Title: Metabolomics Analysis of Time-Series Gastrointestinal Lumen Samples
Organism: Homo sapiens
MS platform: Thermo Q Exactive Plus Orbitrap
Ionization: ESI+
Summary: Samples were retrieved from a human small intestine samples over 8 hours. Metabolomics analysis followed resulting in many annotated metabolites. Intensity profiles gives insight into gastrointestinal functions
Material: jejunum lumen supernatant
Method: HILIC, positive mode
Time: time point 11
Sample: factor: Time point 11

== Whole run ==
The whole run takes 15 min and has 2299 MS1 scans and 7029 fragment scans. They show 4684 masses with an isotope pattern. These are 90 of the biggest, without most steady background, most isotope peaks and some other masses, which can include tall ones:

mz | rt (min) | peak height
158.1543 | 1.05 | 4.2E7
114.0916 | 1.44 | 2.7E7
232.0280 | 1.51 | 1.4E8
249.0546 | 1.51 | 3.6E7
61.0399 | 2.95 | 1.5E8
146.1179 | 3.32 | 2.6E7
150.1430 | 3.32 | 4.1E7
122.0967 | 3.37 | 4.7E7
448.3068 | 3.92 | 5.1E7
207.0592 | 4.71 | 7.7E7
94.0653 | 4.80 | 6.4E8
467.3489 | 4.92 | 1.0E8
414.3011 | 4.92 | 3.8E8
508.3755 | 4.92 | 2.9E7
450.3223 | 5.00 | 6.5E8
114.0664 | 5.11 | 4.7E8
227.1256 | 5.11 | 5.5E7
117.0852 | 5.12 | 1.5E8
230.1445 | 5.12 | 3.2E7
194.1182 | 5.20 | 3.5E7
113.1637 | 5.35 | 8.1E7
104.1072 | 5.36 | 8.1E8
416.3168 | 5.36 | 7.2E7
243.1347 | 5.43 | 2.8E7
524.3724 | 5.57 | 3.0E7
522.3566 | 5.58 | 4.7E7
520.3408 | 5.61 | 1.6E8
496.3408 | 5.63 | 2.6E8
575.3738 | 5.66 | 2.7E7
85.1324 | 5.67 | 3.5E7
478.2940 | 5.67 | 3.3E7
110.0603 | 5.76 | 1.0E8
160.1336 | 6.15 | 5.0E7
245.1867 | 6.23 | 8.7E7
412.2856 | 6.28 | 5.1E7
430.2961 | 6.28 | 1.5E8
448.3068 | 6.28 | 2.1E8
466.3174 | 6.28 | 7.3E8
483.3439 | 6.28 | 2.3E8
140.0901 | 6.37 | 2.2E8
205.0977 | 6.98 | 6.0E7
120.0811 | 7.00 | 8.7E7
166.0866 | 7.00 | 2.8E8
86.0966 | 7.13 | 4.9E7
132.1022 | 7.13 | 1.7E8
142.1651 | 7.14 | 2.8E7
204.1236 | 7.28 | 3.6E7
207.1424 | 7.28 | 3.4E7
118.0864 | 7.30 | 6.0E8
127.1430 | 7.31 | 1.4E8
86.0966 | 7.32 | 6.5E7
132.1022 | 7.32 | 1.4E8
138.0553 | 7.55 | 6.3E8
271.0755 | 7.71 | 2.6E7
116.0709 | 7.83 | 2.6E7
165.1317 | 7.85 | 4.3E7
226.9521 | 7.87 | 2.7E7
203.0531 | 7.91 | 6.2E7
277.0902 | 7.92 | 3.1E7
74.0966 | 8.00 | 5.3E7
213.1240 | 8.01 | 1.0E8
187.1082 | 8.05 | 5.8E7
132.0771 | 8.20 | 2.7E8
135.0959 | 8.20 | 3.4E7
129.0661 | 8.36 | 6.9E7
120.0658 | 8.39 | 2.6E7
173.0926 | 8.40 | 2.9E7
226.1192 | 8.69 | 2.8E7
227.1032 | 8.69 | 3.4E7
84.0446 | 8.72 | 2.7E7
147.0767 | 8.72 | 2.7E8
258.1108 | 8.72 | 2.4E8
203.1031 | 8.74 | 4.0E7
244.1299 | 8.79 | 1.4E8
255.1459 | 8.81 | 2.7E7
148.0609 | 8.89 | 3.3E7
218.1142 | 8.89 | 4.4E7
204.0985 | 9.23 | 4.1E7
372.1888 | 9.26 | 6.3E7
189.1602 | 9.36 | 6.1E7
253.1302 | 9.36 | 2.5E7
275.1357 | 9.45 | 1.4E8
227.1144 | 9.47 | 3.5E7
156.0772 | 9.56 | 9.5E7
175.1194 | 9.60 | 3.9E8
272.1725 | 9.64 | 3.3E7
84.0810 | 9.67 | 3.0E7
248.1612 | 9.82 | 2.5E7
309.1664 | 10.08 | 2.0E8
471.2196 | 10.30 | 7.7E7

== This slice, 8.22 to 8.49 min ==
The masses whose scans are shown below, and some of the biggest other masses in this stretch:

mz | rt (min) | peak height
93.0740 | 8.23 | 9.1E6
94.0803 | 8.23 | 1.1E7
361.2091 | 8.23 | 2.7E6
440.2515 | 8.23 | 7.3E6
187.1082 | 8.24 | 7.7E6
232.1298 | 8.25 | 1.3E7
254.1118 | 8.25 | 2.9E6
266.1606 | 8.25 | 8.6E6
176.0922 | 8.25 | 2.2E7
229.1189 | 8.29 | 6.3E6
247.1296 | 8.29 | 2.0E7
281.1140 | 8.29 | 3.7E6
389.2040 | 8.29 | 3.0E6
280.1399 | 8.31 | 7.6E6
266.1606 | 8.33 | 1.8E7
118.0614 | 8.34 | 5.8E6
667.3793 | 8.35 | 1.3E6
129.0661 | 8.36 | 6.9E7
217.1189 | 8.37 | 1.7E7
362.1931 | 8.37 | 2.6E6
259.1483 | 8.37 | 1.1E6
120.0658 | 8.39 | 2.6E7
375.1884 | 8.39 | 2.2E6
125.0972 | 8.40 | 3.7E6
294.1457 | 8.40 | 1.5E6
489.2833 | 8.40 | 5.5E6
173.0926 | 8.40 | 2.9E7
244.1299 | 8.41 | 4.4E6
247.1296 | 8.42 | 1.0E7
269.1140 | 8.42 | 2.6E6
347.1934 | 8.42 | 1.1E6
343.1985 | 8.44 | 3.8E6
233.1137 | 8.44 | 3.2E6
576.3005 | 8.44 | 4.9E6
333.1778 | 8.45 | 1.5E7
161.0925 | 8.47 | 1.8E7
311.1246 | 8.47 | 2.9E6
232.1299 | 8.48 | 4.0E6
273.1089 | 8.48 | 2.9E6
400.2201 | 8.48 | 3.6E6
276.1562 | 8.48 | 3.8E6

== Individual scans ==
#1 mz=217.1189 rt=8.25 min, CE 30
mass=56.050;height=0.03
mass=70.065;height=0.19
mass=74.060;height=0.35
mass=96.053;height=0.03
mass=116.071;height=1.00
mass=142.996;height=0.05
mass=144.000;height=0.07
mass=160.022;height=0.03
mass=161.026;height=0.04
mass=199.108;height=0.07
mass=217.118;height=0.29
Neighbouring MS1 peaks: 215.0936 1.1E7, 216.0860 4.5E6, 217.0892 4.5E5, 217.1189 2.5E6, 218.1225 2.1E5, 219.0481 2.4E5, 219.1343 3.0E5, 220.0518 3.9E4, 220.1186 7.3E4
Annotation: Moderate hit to H-thr-pro-oh, CC(O)C(N)C(=O)N1CCCC1C(=O)O; C9H16N2O4 as [M+H]+. The formula is firmer than the structure.
Assigned peaks:
  217.118 C9H17N2O4+ (precursor)
  199.108 C9H15N2O3+ (H2O lost)
  116.071 C5H10NO2+ (C4H7NO2 lost)
  74.060 C3H8NO+ (C6H9NO3 lost)
  70.065 C4H8N+ (C5H9NO4 lost)
  56.050 C3H6N+ (C6H11NO4 lost)

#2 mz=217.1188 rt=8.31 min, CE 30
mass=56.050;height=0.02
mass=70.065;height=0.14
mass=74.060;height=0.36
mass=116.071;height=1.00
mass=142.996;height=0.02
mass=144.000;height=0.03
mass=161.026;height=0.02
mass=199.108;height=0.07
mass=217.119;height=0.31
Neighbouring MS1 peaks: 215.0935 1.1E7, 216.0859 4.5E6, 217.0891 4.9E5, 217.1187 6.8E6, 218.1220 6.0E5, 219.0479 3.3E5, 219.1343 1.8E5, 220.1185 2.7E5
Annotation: Level 3: C9H16N2O4 | [M+H]+ | H-thr-pro-oh or isomer | CC(O)C(N)C(=O)N1CCCC1C(=O)O.
Assigned peaks:
  217.119 C9H17N2O4+ (precursor)
  199.108 C9H15N2O3+ (H2O lost)
  116.071 C5H10NO2+ (C4H7NO2 lost)
  74.060 C3H8NO+ (C6H9NO3 lost)
  70.065 C4H8N+ (C5H9NO4 lost)
  56.050 C3H6N+ (C6H11NO4 lost)

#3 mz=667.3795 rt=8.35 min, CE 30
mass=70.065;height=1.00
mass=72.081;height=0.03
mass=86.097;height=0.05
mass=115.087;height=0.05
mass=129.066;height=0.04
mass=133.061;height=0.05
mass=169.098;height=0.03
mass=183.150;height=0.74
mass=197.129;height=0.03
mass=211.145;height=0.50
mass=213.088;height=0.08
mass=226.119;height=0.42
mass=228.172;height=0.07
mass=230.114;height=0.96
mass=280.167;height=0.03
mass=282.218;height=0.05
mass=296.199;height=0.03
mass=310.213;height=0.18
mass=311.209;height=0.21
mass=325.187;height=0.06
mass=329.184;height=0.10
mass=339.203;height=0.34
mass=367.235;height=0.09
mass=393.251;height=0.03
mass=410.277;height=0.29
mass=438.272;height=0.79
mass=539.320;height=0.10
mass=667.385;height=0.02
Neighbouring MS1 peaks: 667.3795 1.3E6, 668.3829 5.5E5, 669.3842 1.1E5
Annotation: Fragments with one fitting formula: 115.087 C5H11N2O+, 70.065 C4H8N+. Candidate ion formulas, none certain: C30H51N8O9+ 0.11.

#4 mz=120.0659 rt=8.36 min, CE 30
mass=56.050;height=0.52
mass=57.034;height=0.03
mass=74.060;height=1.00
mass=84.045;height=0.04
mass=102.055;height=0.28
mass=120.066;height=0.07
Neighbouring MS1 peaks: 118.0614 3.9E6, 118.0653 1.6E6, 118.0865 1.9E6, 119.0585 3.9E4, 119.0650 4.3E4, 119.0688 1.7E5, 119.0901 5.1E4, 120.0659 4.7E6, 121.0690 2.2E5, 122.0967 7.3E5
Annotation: The ion is C4H10NO3+.
Assigned peaks:
  120.066 C4H10NO3+ (precursor)
  102.055 C4H8NO2+ (H2O lost)
  74.060 C3H8NO+ (CH2O2 lost)
  56.050 C3H6N+ (CH2O2 + H2O lost)

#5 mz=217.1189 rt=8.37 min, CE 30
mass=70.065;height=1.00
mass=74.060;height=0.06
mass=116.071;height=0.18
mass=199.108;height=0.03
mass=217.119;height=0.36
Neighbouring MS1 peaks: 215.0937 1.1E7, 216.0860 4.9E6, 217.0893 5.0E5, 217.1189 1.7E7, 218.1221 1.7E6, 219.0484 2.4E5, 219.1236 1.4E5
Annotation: Likely formula C9H16N2O4 ([M+H]+, ion C9H17N2O4+). Class: Carboxylic acids and derivatives.
Chance of each structure for C9H16N2O4 [M+H]+:
  prolylthreonine, CC(O)C(NC(=O)C1CCCN1)C(=O)O (47%)
  H-thr-pro-oh, CC(O)C(N)C(=O)N1CCCC1C(=O)O (4%)
  not listed (49%)
Assigned peaks:
  217.119 C9H17N2O4+ (precursor)
  116.071 C5H10NO2+ (C4H7NO2 lost)
  74.060 C3H8NO+ (C6H9NO3 lost)
  70.065 C4H8N+ (C5H9NO4 lost)

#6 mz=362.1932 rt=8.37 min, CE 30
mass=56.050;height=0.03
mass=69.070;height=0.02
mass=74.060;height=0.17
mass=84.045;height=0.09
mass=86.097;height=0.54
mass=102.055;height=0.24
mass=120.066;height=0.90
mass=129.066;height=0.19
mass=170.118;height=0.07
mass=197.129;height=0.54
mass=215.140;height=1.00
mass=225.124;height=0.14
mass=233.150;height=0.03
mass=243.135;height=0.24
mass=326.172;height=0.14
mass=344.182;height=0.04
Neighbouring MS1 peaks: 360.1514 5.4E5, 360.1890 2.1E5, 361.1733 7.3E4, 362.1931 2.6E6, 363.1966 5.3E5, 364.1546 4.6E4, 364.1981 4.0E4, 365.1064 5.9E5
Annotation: Likely formula C15H27N3O7 ([M+H]+, ion C15H28N3O7+).
Chance of each structure for C15H27N3O7 [M+H]+:
  Ile-Glu-Thr, CCC(C)C(N)C(=O)NC(CCC(=O)O)C(=O)NC(C(=O)O)C(C)O (25%)
  Leu-Glu-Thr, CC(C)CC(N)C(=O)NC(CCC(=O)O)C(=O)NC(C(=O)O)C(C)O (5%)
  not listed (70%)
Assigned peaks:
  326.172 C15H24N3O5+ (2 H2O lost)
  243.135 C11H19N2O4+ (C4H9NO3 lost)
  225.124 C11H17N2O3+ (C4H11NO4 lost)
  215.140 C10H19N2O3+ (C5H9NO4 lost)
  197.129 C10H17N2O2+ (C5H11NO5 lost)
  170.118 C9H16NO2+ (C6H12N2O5 lost)
  129.066 C5H9N2O2+
  120.066 C4H10NO3+
  102.055 C4H8NO2+
  86.097 C5H12N+
  84.045 C4H6NO+
  74.060 C3H8NO+

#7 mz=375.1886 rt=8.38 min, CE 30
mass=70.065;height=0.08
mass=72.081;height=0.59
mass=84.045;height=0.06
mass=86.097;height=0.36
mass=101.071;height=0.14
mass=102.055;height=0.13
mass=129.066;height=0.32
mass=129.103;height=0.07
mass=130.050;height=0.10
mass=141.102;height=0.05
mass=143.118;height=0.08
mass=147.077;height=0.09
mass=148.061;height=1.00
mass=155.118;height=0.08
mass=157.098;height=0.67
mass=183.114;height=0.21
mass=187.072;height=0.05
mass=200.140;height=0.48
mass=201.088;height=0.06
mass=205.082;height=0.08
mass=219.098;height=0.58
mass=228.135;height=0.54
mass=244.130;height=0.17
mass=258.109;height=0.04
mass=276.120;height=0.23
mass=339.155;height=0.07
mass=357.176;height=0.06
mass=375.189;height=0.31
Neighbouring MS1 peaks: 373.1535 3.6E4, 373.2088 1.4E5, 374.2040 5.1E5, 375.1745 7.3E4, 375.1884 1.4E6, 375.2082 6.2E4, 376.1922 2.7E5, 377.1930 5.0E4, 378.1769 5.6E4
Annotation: Likely formula C15H26N4O7 ([M+H]+, ion C15H27N4O7+).
Chance of each structure for C15H26N4O7 [M+H]+:
  CC(NC(=O)CNC(=O)C(N)C(C)C)C(=O)NC(CCC(=O)O)C(=O)O (in silico) (22%)
  not listed (78%)
Assigned peaks:
  375.189 C15H27N4O7+ (precursor)
  276.120 C10H18N3O6+ (C5H9NO lost)
  258.109 C10H16N3O5+ (C5H11NO2 lost)
  244.130 C10H18N3O4+ (C5H9NO3 lost)
  228.135 C10H18N3O3+ (C5H9NO4 lost)
  219.098 C8H15N2O5+ (C7H12N2O2 lost)
  205.082 C7H13N2O5+ (C8H14N2O2 lost)
  201.088 C8H13N2O4+ (C7H14N2O3 lost)
  200.140 C9H18N3O2+ (C6H9NO5 lost)
  187.072 C7H11N2O4+ (C8H16N2O3 lost)
  183.114 C9H15N2O2+ (C6H12N2O5 lost)
  157.098 C7H13N2O2+
  155.118 C8H15N2O+
  148.061 C5H10NO4+
  147.077 C5H11N2O3+
  143.118 C7H15N2O+
  141.102 C7H13N2O+
  130.050 C5H8NO3+
  129.103 C6H13N2O+
  129.066 C5H9N2O2+
  102.055 C4H8NO2+
  101.071 C4H9N2O+
  86.097 C5H12N+
  84.045 C4H6NO+
  72.081 C4H10N+
  70.065 C4H8N+

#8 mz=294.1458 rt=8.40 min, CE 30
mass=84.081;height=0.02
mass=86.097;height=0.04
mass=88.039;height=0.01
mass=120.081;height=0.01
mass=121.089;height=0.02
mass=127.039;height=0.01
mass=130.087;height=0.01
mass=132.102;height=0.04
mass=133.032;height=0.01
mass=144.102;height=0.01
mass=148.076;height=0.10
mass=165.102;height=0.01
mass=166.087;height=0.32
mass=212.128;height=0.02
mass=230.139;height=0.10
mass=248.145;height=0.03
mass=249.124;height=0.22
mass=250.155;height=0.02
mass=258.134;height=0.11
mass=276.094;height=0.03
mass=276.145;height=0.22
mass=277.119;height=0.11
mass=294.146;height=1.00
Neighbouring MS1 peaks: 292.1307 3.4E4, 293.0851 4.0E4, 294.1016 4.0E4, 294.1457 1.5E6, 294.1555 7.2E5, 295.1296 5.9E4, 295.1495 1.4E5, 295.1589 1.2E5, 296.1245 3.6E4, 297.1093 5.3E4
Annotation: The ion is C14H20N3O4+.
Assigned peaks:
  294.146 C14H20N3O4+ (precursor)
  277.119 C14H17N2O4+ (NH3 lost)
  250.155 C13H20N3O2+ (CO2 lost)
  249.124 C13H17N2O3+ (CH3NO lost)
  212.128 C11H18NO3+ (C3H2N2O lost)
  166.087 C9H12NO2+ (C5H8N2O2 lost)
  148.076 C9H10NO+ (C5H10N2O3 lost)
  132.102 C6H14NO2+ (C8H6N2O2 lost)
  130.087 C6H12NO2+ (C8H8N2O2 lost)
  127.039 C6H7O3+ (C8H13N3O lost)
  88.039 C3H6NO2+
  86.097 C5H12N+
  84.081 C5H10N+

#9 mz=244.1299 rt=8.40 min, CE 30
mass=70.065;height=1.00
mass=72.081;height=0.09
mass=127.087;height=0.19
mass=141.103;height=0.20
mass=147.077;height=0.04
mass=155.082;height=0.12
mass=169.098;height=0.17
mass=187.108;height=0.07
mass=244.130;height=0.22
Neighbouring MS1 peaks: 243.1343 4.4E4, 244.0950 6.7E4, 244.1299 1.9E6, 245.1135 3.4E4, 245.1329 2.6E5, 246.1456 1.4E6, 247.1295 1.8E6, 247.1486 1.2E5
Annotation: The ion is C10H18N3O4+.
Assigned peaks:
  244.130 C10H18N3O4+ (precursor)
  187.108 C8H15N2O3+ (C2H3NO lost)
  169.098 C8H13N2O2+ (C2H5NO2 lost)
  155.082 C7H11N2O2+ (C3H7NO2 lost)
  147.077 C5H11N2O3+ (C5H7NO lost)
  141.103 C7H13N2O+ (C3H5NO3 lost)
  127.087 C6H11N2O+ (C4H7NO3 lost)
  72.081 C4H10N+ (C6H8N2O4 lost)
  70.065 C4H8N+ (C6H10N2O4 lost)

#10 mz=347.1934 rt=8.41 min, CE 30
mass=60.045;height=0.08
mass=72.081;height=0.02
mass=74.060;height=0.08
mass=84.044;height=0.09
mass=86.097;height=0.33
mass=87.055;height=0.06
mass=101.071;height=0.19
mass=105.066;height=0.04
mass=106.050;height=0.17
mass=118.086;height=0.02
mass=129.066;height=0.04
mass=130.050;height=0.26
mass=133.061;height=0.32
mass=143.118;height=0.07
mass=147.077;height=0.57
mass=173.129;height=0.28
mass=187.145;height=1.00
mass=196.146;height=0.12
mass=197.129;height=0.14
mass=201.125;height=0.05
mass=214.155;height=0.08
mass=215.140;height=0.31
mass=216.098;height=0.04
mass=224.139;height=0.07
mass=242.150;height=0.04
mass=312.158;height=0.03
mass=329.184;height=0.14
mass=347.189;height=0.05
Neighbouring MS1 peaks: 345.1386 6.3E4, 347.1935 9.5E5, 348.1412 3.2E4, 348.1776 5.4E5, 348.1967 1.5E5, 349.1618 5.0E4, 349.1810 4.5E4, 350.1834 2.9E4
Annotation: The ion is C14H27N4O6+. This ion alone may not settle the call.
Assigned peaks:
  329.184 C14H25N4O5+ (H2O lost)
  224.139 C11H18N3O2+ (C3H9NO4 lost)
  216.098 C8H14N3O4+ (C6H13NO2 lost)
  215.140 C10H19N2O3+ (C4H8N2O3 lost)
  214.155 C10H20N3O2+ (C4H7NO4 lost)
  201.125 C9H17N2O3+ (C5H10N2O3 lost)
  197.129 C10H17N2O2+ (C4H10N2O4 lost)
  196.146 C10H18N3O+ (C4H9NO5 lost)
  187.145 C9H19N2O2+ (C5H8N2O4 lost)
  173.129 C8H17N2O2+ (C6H10N2O4 lost)
  147.077 C5H11N2O3+
  143.118 C7H15N2O+
  133.061 C4H9N2O3+
  130.050 C5H8NO3+
  106.050 C3H8NO3+
  105.066 C3H9N2O2+
  101.071 C4H9N2O+
  87.055 C3H7N2O+
  86.097 C5H12N+
  84.044 C4H6NO+
  74.060 C3H8NO+
  60.045 C2H6NO+

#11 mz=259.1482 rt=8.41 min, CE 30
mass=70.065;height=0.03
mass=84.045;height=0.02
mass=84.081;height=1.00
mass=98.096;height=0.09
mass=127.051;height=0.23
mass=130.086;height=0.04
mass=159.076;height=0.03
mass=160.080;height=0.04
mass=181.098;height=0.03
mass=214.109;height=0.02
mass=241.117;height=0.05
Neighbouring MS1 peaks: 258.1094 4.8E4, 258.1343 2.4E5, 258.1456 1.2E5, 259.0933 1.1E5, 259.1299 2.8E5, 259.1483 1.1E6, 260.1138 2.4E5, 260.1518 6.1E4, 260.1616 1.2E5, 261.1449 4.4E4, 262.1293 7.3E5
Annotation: Precursor ion composition C12H23N2O2S+; no structure assigned.
Assigned peaks:
  160.080 C7H14NOS+ (C5H9NO lost)
  127.051 C5H7N2O2+ (C7H16S lost)
  98.096 C6H12N+ (C6H11NO2S lost)
  84.081 C5H10N+ (C7H13NO2S lost)

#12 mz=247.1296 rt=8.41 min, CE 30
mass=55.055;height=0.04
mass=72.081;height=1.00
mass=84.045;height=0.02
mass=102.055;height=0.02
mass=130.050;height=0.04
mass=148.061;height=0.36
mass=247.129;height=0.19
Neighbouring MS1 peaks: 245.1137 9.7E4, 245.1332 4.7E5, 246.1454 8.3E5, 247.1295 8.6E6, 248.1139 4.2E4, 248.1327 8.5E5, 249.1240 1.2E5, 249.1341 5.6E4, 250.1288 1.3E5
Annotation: [M+H]+ of Val-Glu (C10H18N2O5); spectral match. CC(C)C(N)C(=O)NC(CCC(=O)O)C(=O)O.
Assigned peaks:
  247.129 C10H19N2O5+ (precursor)
  148.061 C5H10NO4+ (*NC(CCC(=O)O)C(=O)O)
  130.050 C5H8NO3+ (C5H11NO2 lost)
  102.055 C4H8NO2+ (C6H11NO3 lost)
  84.045 C4H6NO+ (C6H13NO4 lost)
  72.081 C4H10N+ valine immonium
  55.055 C4H7+ (C6H12N2O5 lost)

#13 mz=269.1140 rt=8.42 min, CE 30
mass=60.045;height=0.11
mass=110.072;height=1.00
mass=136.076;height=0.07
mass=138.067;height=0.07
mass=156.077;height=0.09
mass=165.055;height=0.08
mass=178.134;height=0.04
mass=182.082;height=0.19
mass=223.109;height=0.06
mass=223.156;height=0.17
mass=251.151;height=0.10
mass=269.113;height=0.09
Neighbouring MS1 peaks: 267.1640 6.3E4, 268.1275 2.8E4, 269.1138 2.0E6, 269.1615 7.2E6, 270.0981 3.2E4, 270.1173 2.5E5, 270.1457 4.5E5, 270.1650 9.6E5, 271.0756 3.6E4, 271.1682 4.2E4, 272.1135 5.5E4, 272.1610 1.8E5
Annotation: The ion is C12H17N2O5+. This ion alone may not settle the call. The spectrum may be mixed.

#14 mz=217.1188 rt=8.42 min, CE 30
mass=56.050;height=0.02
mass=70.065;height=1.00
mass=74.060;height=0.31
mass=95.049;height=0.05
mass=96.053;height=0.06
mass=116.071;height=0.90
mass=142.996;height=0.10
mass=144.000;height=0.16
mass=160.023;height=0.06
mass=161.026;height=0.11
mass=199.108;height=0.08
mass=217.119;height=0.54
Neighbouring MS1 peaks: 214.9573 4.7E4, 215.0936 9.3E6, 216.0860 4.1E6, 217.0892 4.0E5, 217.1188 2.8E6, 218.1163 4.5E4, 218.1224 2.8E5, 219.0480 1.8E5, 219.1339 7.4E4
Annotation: Formula C9H16N2O4, ion [M+H]+. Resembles H-thr-pro-oh (CC(O)C(N)C(=O)N1CCCC1C(=O)O) but not peak for peak; possibly an isomer.
Assigned peaks:
  217.119 C9H17N2O4+ (precursor)
  199.108 C9H15N2O3+ (H2O lost)
  116.071 C5H10NO2+ (C4H7NO2 lost)
  74.060 C3H8NO+ (C6H9NO3 lost)
  70.065 C4H8N+ (C5H9NO4 lost)
  56.050 C3H6N+ (C6H11NO4 lost)

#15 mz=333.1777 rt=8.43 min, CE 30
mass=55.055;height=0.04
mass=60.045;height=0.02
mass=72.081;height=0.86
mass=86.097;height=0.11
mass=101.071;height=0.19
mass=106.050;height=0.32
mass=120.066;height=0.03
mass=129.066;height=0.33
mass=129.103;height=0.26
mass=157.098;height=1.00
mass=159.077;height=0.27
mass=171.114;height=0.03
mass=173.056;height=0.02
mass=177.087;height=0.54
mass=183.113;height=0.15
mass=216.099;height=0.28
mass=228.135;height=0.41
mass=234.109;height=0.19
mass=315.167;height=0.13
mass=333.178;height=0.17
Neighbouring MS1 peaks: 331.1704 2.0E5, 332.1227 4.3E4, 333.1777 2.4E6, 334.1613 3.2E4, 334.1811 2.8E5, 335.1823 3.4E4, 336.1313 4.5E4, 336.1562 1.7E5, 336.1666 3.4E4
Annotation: Likely formula C13H24N4O6 ([M+H]+, ion C13H25N4O6+). Class: Polypeptides.
Chance of each structure for C13H24N4O6 [M+H]+:
  CC(NC(=O)CNC(=O)C(N)C(C)C)C(=O)NC(CO)C(=O)O (in silico) (22%)
  not listed (78%)
Assigned peaks:
  333.178 C13H25N4O6+ (precursor)
  315.167 C13H23N4O5+ (H2O lost)
  234.109 C8H16N3O5+ (C5H9NO lost)
  228.135 C10H18N3O3+ (C3H7NO3 lost)
  216.099 C8H14N3O4+ (C5H11NO2 lost)
  183.113 C9H15N2O2+ (C4H10N2O4 lost)
  177.087 C6H13N2O4+ (C7H12N2O2 lost)
  159.077 C6H11N2O3+ (C7H14N2O3 lost)
  157.098 C7H13N2O2+ (C6H12N2O4 lost)
  129.103 C6H13N2O+
  129.066 C5H9N2O2+
  106.050 C3H8NO3+
  101.071 C4H9N2O+
  86.097 C5H12N+
  72.081 C4H10N+

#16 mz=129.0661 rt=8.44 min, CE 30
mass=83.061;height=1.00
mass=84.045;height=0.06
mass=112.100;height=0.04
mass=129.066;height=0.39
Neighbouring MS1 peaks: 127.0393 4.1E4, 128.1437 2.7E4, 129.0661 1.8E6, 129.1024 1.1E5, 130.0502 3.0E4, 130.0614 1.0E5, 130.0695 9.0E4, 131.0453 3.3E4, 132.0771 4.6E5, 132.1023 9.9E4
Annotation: The ion is C5H9N2O2+. Possibly formed in the source.
Assigned peaks:
  129.066 C5H9N2O2+ (precursor)
  84.045 C4H6NO+ (CH3NO lost)
  83.061 C4H7N2+ (CH2O2 lost)

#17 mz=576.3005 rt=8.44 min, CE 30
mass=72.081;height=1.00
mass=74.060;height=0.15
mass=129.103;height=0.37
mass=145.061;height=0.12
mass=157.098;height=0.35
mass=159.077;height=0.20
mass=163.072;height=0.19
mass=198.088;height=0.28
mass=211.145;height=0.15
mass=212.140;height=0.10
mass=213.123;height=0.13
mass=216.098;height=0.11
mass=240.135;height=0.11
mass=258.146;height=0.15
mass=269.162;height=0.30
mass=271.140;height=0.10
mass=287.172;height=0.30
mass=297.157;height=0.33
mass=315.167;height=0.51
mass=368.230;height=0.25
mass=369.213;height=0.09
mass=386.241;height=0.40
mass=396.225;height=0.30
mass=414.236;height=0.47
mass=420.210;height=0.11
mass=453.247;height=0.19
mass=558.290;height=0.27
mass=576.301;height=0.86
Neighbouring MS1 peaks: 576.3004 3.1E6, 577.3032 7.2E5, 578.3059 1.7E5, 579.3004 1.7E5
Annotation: Ion formula probably C22H46N3O14+. This ion alone may not settle the call.
Assigned peaks:
  576.301 C22H46N3O14+ (precursor)
  558.290 C22H44N3O13+ (H2O lost)
  396.225 C20H32N2O6+•
  369.213 C16H33O9+
  368.230 C16H34NO8+
  258.146 C11H20N3O4+
  240.135 C11H18N3O3+
  216.098 C8H14N3O4+
  213.123 C10H17N2O3+
  212.140 C10H18N3O2+
  211.145 C11H19N2O2+
  198.088 C8H12N3O3+
  163.072 C5H11N2O4+
  159.077 C6H11N2O3+
  157.098 C7H13N2O2+
  145.061 C5H9N2O3+
  129.103 C6H13N2O+
  74.060 C3H8NO+
  72.081 C4H10N+

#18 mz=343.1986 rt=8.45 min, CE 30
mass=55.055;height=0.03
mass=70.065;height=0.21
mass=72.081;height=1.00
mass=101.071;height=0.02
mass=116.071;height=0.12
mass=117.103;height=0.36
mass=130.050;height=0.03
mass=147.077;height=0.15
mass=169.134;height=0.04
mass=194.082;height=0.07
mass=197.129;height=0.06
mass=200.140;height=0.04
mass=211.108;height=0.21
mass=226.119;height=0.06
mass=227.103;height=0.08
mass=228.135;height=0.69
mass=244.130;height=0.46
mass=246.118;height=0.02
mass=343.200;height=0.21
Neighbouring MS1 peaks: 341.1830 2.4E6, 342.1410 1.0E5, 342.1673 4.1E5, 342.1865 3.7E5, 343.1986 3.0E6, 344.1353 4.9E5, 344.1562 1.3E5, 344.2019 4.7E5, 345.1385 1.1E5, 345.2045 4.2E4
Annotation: Tentatively Val-Gln-Pro, CC(C)C(N)C(=O)NC(CCC(N)=O)C(=O)N1CCCC1C(=O)O or a related isomer (C15H26N4O5, [M+H]+). Class: Carboxylic acids and derivatives.
Assigned peaks:
  343.200 C15H27N4O5+ (precursor)
  244.130 C10H18N3O4+ (C5H9NO lost)
  228.135 C10H18N3O3+ (C5H9NO2 lost)
  227.103 C10H15N2O4+ (C5H12N2O lost)
  226.119 C10H16N3O3+ (C5H11NO2 lost)
  211.108 C10H15N2O3+ (C5H12N2O2 lost)
  200.140 C9H18N3O2+ (C6H9NO3 lost)
  197.129 C10H17N2O2+ (C5H10N2O3 lost)
  194.082 C10H12NO3+ (C5H15N3O2 lost)
  169.134 C9H17N2O+ (C6H10N2O4 lost)
  147.077 C5H11N2O3+ (C10H16N2O2 lost)
  117.103 C5H13N2O+
  116.071 C5H10NO2+
  72.081 C4H10N+
  70.065 C4H8N+

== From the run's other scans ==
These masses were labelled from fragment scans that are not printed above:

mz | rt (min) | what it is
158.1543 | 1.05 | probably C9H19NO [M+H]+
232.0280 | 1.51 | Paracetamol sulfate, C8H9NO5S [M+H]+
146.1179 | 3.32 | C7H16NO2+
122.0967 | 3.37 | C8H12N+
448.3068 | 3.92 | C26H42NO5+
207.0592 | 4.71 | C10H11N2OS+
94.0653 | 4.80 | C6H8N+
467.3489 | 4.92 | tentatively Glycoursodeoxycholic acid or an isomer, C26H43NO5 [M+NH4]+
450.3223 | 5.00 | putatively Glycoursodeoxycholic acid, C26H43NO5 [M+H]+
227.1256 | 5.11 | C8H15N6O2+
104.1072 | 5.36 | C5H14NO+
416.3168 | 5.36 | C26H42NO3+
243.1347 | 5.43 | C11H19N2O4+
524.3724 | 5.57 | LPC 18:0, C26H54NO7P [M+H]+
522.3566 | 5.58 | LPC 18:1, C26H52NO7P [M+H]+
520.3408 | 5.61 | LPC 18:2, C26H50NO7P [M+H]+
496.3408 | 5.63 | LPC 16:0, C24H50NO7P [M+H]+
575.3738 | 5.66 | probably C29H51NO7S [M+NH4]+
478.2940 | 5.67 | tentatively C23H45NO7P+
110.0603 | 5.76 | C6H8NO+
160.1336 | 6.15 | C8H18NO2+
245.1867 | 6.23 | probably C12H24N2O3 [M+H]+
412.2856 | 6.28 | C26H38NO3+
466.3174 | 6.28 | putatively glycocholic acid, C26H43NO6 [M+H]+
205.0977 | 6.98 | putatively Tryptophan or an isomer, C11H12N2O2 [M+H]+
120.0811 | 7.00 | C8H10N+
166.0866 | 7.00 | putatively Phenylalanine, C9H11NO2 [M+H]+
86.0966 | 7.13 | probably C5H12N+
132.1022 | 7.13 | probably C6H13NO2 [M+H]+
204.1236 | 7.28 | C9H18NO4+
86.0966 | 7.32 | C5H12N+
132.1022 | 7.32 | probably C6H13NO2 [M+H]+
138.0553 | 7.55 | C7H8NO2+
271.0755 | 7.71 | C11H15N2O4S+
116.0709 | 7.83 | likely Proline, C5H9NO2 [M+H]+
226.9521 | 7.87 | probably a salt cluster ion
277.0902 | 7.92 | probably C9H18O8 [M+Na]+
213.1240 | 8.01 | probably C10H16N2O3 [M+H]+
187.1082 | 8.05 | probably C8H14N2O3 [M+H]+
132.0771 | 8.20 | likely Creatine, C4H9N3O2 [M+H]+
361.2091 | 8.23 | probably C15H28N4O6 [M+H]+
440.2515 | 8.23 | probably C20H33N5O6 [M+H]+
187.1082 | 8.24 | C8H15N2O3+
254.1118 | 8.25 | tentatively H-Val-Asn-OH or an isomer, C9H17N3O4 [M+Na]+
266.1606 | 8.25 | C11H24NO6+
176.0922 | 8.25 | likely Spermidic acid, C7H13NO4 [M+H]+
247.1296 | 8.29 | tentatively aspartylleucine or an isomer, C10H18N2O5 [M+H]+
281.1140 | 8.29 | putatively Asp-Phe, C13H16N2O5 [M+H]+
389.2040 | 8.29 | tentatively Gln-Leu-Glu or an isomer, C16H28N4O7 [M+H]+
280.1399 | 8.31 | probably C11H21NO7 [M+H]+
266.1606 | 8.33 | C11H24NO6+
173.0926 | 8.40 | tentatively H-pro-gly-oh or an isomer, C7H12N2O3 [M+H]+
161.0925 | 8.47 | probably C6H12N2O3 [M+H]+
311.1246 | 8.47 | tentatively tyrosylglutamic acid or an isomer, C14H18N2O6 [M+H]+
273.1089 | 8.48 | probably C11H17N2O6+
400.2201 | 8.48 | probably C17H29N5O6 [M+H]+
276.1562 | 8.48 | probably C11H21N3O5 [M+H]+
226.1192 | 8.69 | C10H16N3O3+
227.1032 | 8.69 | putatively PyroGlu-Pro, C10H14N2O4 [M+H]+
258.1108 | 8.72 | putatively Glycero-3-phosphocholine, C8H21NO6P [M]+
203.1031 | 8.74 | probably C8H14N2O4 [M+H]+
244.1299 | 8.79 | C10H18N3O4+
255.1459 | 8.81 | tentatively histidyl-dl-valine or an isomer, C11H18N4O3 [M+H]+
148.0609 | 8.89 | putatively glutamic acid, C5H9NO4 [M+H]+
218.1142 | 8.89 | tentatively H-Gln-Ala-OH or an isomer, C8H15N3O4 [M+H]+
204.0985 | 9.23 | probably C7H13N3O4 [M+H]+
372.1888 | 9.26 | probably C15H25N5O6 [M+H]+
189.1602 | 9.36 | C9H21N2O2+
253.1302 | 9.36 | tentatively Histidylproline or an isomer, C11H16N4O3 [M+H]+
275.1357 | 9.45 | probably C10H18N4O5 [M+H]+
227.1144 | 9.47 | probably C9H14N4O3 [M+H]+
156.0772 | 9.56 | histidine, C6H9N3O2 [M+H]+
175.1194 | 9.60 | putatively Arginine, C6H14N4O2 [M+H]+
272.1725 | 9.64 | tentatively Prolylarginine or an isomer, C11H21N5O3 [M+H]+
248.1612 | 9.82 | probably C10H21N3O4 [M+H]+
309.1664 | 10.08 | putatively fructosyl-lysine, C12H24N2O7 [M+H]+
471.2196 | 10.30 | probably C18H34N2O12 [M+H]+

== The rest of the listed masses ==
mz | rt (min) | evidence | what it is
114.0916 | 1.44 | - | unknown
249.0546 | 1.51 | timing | probably [M+NH4]+ of the molecule that gives 232.0280 (Paracetamol sulfate)
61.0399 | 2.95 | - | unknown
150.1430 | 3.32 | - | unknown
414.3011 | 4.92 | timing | probably [M+H-2H2O]+ of the molecule that gives 467.3489 (tentatively Glycoursodeoxycholic acid or an isomer)
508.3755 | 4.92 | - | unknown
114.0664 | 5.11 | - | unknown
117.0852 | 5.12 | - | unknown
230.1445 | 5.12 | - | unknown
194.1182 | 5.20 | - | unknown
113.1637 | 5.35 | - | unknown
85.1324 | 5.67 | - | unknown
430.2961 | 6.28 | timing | probably [M+H-2H2O]+ of the molecule that gives 466.3174 (putatively glycocholic acid)
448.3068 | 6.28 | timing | probably [M+H-H2O]+ of the molecule that gives 466.3174 (putatively glycocholic acid)
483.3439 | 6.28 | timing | probably [M+NH4]+ of the molecule that gives 466.3174 (putatively glycocholic acid)
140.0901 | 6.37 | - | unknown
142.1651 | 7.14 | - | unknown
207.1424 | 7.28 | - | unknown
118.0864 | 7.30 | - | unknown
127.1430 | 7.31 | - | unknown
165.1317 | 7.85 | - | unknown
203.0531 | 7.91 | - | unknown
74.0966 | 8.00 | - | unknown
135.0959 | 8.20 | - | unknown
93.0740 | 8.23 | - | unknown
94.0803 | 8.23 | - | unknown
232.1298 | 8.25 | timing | probably [M+H]+ of the molecule that gives 254.1118 (tentatively H-Val-Asn-OH or an isomer)
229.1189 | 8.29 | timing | probably [M+H-H2O]+ of the molecule that gives 247.1296 (tentatively aspartylleucine or an isomer)
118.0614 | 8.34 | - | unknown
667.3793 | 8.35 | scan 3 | unknown
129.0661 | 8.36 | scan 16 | C5H9N2O2+
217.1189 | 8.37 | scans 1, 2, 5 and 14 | tentatively H-thr-pro-oh or an isomer, C9H16N2O4 [M+H]+
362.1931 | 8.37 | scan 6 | probably C15H27N3O7 [M+H]+
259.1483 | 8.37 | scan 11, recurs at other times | C12H23N2O2S+ (perhaps background, or a peak's tail)
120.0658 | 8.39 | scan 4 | C4H10NO3+
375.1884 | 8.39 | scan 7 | probably C15H26N4O7 [M+H]+
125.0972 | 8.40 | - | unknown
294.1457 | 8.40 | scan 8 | C14H20N3O4+
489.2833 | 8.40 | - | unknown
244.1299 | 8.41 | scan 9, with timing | C10H18N3O4+, probably an in-source fragment of the molecule that gives 343.1985 (tentatively Val-Gln-Pro or an isomer)
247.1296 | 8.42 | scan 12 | putatively Val-Glu, C10H18N2O5 [M+H]+
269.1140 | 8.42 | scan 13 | probably C12H17N2O5+ (the spectrum may be mixed)
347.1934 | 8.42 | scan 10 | probably C14H27N4O6+
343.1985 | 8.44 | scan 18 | tentatively Val-Gln-Pro or an isomer, C15H26N4O5 [M+H]+
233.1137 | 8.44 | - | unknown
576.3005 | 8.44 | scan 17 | tentatively C22H46N3O14+
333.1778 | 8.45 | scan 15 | probably C13H24N4O6 [M+H]+
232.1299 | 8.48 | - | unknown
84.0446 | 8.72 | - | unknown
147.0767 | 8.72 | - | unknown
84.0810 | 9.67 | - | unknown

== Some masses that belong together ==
- At 1.51 min, 2 masses probably come from one molecule, Paracetamol sulfate (C8H9NO5S): 232.0280 [M+H]+ and 249.0546 [M+NH4]+.
- At 4.92 min, 2 masses probably come from one molecule, tentatively Glycoursodeoxycholic acid or an isomer (C26H43NO5): 467.3489 [M+NH4]+ and 414.3011 [M+H-2H2O]+.
- At 6.28 min, 4 masses probably come from one molecule, putatively glycocholic acid (C26H43NO6): 466.3174 [M+H]+, 483.3439 [M+NH4]+, 448.3068 [M+H-H2O]+ and 430.2961 [M+H-2H2O]+.
- At 8.25 min, 2 masses probably come from one molecule, tentatively H-Val-Asn-OH or an isomer (C9H17N3O4): 254.1118 [M+Na]+ and 232.1298 [M+H]+.
- At 8.29 min, 2 masses probably come from one molecule, tentatively aspartylleucine or an isomer (C10H18N2O5): 247.1296 [M+H]+ and 229.1189 [M+H-H2O]+.
- At 8.44 min, 2 masses probably come from one molecule, tentatively Val-Gln-Pro or an isomer (C15H26N4O5): 343.1985 [M+H]+ and 244.1299 fragment.